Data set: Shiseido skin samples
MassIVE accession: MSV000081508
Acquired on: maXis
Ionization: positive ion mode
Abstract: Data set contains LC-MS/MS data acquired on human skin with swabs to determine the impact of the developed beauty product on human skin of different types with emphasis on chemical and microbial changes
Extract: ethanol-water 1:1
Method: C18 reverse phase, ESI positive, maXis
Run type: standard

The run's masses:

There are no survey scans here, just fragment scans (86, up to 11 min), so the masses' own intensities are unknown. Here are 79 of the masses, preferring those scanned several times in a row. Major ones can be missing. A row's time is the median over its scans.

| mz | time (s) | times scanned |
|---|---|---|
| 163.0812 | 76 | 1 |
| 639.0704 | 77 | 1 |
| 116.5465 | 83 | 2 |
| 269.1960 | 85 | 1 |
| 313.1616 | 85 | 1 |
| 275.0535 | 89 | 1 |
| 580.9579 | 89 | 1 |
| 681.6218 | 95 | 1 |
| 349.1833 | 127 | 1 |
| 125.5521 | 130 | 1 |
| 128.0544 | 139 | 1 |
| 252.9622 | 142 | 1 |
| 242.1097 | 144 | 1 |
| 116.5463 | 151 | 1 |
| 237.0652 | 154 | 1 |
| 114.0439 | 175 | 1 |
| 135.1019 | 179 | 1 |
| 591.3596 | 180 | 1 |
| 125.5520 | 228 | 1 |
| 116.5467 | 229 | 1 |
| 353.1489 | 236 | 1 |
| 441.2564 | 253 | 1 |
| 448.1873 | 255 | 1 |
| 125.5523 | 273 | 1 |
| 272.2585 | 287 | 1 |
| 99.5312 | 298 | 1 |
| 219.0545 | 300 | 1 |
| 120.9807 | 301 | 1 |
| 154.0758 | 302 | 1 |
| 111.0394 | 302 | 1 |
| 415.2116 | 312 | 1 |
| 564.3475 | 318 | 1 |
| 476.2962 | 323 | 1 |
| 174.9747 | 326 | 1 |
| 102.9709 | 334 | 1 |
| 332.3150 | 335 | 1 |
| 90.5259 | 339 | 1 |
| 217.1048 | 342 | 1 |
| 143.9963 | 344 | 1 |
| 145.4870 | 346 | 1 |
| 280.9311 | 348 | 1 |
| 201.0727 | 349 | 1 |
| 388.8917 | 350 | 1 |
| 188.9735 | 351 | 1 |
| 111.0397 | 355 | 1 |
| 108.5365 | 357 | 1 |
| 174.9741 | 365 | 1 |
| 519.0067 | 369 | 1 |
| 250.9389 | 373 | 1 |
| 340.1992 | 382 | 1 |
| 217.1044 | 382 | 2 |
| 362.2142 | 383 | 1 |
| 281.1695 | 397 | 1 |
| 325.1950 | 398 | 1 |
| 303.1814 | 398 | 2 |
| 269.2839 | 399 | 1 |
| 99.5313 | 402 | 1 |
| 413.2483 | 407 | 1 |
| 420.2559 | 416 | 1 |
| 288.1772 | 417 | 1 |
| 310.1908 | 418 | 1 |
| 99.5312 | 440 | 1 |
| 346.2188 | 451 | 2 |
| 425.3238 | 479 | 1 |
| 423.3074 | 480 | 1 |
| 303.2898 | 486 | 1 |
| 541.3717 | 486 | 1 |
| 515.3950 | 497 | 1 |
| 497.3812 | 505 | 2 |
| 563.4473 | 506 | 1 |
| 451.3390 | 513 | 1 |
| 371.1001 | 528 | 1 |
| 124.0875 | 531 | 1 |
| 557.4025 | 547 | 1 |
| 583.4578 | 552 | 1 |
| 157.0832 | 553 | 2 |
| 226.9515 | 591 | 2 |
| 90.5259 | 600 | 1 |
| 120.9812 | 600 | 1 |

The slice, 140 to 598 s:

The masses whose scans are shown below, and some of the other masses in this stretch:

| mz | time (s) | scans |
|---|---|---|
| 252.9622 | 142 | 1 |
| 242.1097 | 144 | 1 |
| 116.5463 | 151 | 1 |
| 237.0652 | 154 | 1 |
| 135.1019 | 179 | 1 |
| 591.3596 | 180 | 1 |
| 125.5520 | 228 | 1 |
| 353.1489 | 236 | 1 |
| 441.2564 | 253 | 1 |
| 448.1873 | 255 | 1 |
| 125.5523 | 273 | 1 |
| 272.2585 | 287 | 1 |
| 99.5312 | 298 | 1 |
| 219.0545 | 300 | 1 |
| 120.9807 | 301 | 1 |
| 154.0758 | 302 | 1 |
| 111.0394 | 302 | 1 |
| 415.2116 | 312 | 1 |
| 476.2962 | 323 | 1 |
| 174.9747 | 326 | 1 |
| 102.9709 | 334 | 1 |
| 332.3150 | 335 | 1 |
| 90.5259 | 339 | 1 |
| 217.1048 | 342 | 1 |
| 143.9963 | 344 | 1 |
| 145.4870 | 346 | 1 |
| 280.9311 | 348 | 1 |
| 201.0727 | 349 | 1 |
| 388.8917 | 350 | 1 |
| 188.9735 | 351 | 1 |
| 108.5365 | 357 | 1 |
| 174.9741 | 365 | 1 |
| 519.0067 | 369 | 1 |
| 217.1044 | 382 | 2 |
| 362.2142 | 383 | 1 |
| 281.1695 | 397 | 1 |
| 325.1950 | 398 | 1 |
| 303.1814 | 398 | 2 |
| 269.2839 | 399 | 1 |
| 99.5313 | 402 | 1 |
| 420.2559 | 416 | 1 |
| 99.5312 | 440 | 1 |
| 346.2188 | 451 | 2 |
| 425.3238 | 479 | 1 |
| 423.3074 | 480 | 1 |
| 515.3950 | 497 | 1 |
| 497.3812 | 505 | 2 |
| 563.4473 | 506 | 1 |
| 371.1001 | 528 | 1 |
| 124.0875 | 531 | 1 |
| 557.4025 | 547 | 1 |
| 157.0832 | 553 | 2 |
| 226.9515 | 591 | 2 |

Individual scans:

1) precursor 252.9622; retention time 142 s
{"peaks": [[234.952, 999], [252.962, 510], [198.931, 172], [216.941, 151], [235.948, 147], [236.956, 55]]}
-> Reads as inorganic or metal-containing ion. (p = 0.80)

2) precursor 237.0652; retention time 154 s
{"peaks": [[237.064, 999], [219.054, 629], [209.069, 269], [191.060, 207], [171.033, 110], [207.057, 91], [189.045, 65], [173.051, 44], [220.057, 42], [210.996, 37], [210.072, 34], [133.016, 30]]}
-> Reads as metal adduct ion. (p = 0.87)

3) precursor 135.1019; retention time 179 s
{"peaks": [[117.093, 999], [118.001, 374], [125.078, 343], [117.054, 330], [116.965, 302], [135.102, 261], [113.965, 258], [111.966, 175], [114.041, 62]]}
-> Likely formula C6H14O3 ([M+H]+, ion C6H15O3+). Some main peaks are unassigned, so the spectrum may be mixed.

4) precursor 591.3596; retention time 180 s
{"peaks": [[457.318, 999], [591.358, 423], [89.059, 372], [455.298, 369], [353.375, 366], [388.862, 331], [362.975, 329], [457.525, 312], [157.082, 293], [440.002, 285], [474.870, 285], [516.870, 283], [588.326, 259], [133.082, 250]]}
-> Ion formula probably C26H55O14+. A better scan would help confirm this. Some main peaks are unassigned, so the spectrum may be mixed.

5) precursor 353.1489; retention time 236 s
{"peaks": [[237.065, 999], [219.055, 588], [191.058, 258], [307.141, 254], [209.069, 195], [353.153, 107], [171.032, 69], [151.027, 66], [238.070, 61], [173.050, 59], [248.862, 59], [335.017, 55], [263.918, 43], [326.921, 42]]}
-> Ion formula probably C20H21N2O4+. (p = 0.71).
Fragment ions:
- 237.065 C14H9N2O2+
- 307.141 C19H19N2O2+
- 353.153 C20H21N2O4+ (precursor)

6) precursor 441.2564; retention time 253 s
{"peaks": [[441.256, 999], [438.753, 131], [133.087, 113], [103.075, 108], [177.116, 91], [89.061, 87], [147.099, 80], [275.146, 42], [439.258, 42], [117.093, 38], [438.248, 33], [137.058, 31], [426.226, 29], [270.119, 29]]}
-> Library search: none. No confident formula. Small ions: 117.093 C6H13O2+, 89.061 C4H9O2+. Often a marker: 89.061 (polyethylene glycol unit); isomers are possible.

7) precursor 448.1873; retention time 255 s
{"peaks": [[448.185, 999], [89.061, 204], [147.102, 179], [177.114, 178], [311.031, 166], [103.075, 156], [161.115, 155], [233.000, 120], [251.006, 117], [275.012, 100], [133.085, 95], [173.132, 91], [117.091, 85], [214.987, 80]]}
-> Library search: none. No confident formula. Small ions: 89.061 C4H9O2+. Often a marker: 89.061 (polyethylene glycol unit); isomers are possible.

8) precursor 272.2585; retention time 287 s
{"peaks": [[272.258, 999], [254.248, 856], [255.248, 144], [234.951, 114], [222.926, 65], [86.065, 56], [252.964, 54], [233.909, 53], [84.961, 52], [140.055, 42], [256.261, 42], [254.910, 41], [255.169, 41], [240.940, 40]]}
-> Ion formula probably C16H34NO2+. (p = 0.90).
Fragment ions:
- 254.248 C16H32NO+
- 272.258 C16H34NO2+ (precursor)
Possible structures for C16H33NO2 [M+H]+ (probability):
- 3-dehydrohexadecasphinganine, CCCCCCCCCCCCCC(=O)C(N)CO 0.11
- N-(3-hydroxytetradecan-2-yl)acetamide, CCCCCCCCCCCC(O)C(C)NC(C)=O 0.04
- 2-hydroxy-N-methylpentadecanamide, CCCCCCCCCCCCCC(O)C(=O)NC 0.03
- other 0.82

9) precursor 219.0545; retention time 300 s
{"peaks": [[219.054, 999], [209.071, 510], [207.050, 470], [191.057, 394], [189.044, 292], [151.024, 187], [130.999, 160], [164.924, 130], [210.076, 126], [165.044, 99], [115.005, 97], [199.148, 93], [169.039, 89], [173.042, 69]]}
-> Probably not a sample metabolite as such: calcium adduct ion, CaC7H15O5+. (p = 0.92)

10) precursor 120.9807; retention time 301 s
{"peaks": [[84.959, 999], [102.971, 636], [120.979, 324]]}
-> Reads as inorganic or metal-containing ion. A better scan would help confirm this. (p = 0.77)

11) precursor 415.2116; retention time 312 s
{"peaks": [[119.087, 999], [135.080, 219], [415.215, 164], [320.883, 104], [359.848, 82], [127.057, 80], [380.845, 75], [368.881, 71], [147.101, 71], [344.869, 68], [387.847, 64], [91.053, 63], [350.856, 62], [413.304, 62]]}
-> Likely formula C24H30O6 ([M+H]+, ion C24H31O6+). A better scan would help confirm this. (p = 0.76).
Fragment ions:
- 91.053 C7H7+
- 119.087 C9H11+
- 135.080 C9H11O+
- 147.101 C7H15O3+
- 415.215 C24H31O6+ (precursor)

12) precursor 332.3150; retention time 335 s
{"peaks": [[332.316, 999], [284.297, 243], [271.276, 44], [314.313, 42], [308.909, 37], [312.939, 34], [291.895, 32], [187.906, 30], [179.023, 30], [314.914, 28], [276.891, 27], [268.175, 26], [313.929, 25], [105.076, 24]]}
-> Ion formula probably C19H42NO3+. A better scan would help confirm this.

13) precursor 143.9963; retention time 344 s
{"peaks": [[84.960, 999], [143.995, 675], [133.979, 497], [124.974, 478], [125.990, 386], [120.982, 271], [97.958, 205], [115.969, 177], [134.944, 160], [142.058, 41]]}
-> Reads as inorganic or metal-containing ion. (p = 0.80)

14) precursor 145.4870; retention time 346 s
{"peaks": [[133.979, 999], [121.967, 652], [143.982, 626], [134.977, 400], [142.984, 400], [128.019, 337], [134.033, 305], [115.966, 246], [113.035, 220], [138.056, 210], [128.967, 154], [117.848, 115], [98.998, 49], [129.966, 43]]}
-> Reads as inorganic or metal-containing ion. A better scan would help confirm this. (p = 0.57)

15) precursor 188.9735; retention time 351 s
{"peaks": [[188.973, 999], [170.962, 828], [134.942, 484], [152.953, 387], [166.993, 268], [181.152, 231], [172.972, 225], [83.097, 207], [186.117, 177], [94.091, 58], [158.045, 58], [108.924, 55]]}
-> Reads as inorganic or metal-containing ion. A better scan would help confirm this. (p = 0.74)

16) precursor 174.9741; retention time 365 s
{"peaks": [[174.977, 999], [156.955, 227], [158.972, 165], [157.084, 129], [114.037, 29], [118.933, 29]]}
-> Reads as inorganic or metal-containing ion. A better scan would help confirm this. (p = 0.76)

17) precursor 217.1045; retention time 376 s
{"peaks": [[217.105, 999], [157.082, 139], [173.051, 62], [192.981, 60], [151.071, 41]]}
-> [M+H]+ of C6H12N6O3, probably OCNc1nc(NCO)nc(NCO)n1. (p = 0.77).
Possible structures for C6H12N6O3 [M+H]+ (probability):
- OCNc1nc(NCO)nc(NCO)n1 0.77
- other 0.23

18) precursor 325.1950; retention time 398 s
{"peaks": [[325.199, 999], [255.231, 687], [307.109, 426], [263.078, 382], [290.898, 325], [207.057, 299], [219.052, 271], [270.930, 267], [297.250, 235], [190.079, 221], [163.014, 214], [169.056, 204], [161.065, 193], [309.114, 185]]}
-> Ion formula probably C16H30NaO5+. Another ion of the same compound would help confirm this. Some main peaks are unassigned, so the spectrum may be mixed.

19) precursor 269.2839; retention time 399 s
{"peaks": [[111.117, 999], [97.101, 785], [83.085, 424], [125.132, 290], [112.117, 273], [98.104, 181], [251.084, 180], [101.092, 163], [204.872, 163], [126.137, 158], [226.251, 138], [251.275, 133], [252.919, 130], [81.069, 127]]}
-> Likely formula C18H36O ([M+H]+, ion C18H37O+). (p = 0.91).
Fragment ions:
- 81.069 C6H9+
- 83.085 C6H11+
- 97.101 C7H13+
- 111.117 C8H15+
- 125.132 C9H17+
- 251.275 C18H35+

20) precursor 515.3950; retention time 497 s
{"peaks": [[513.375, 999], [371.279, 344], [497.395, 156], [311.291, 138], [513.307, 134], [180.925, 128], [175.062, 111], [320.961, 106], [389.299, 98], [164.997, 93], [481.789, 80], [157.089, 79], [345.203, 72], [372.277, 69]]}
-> Ion formula probably C29H55O7+.

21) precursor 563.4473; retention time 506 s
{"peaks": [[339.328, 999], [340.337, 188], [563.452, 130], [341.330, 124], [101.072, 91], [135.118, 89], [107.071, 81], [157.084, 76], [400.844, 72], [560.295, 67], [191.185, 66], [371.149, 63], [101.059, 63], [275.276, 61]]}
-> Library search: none. No confident formula. Small ions: 135.118 C10H15+, 101.072 C4H9N2O+.

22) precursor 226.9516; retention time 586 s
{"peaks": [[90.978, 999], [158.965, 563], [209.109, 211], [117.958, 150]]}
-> Reads as salt cluster ion. A better scan would help confirm this. (p = 0.95)

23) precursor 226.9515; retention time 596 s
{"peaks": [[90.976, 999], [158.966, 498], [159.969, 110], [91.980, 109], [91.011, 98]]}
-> Reads as salt cluster ion. (p = 0.80)

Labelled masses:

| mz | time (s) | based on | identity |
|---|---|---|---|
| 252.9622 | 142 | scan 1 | probably an inorganic or metal-containing ion |
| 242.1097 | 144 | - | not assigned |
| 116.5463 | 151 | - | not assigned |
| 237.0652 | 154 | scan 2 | probably a metal adduct ion |
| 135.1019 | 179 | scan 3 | probably C6H14O3 [M+H]+ (the spectrum may be mixed) |
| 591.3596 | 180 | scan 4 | tentatively C26H55O14+ (the spectrum may be mixed) |
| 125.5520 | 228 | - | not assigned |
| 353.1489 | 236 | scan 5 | tentatively C20H21N2O4+ |
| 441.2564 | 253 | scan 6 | not assigned |
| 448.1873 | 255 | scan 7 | not assigned |
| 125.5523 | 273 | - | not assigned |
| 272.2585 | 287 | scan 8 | tentatively C16H34NO2+ |
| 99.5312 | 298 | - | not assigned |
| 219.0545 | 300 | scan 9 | probably a calcium adduct ion |
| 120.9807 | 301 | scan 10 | probably an inorganic or metal-containing ion |
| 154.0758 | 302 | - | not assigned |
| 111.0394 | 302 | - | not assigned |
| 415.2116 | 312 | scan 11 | probably C24H30O6 [M+H]+ |
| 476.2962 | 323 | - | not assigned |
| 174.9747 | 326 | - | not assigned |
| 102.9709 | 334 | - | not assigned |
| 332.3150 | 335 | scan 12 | tentatively C19H42NO3+ |
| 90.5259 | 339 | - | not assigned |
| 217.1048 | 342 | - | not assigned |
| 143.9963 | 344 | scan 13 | probably an inorganic or metal-containing ion |
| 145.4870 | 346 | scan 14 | probably an inorganic or metal-containing ion |
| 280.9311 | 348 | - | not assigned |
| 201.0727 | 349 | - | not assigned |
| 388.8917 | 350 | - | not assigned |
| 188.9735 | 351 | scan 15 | probably an inorganic or metal-containing ion |
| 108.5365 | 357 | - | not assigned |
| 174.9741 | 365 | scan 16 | probably an inorganic or metal-containing ion |
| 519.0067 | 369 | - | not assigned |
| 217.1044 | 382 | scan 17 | likely OCNc1nc(NCO)nc(NCO)n1, C6H12N6O3 [M+H]+, usually a lab contaminant |
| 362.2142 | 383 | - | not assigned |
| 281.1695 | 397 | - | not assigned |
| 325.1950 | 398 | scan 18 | tentatively C16H30NaO5+ (the spectrum may be mixed) |
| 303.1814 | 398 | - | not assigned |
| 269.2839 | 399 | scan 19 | probably C18H36O [M+H]+ |
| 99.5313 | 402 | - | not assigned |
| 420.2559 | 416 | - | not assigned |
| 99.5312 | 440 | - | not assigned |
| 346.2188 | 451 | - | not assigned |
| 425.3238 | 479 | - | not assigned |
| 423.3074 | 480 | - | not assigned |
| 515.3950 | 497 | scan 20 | tentatively C29H55O7+ |
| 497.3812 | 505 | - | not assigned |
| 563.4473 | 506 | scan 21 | not assigned |
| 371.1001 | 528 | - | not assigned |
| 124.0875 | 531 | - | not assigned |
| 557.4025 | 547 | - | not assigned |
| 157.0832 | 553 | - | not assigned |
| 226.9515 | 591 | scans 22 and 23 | probably a salt cluster ion |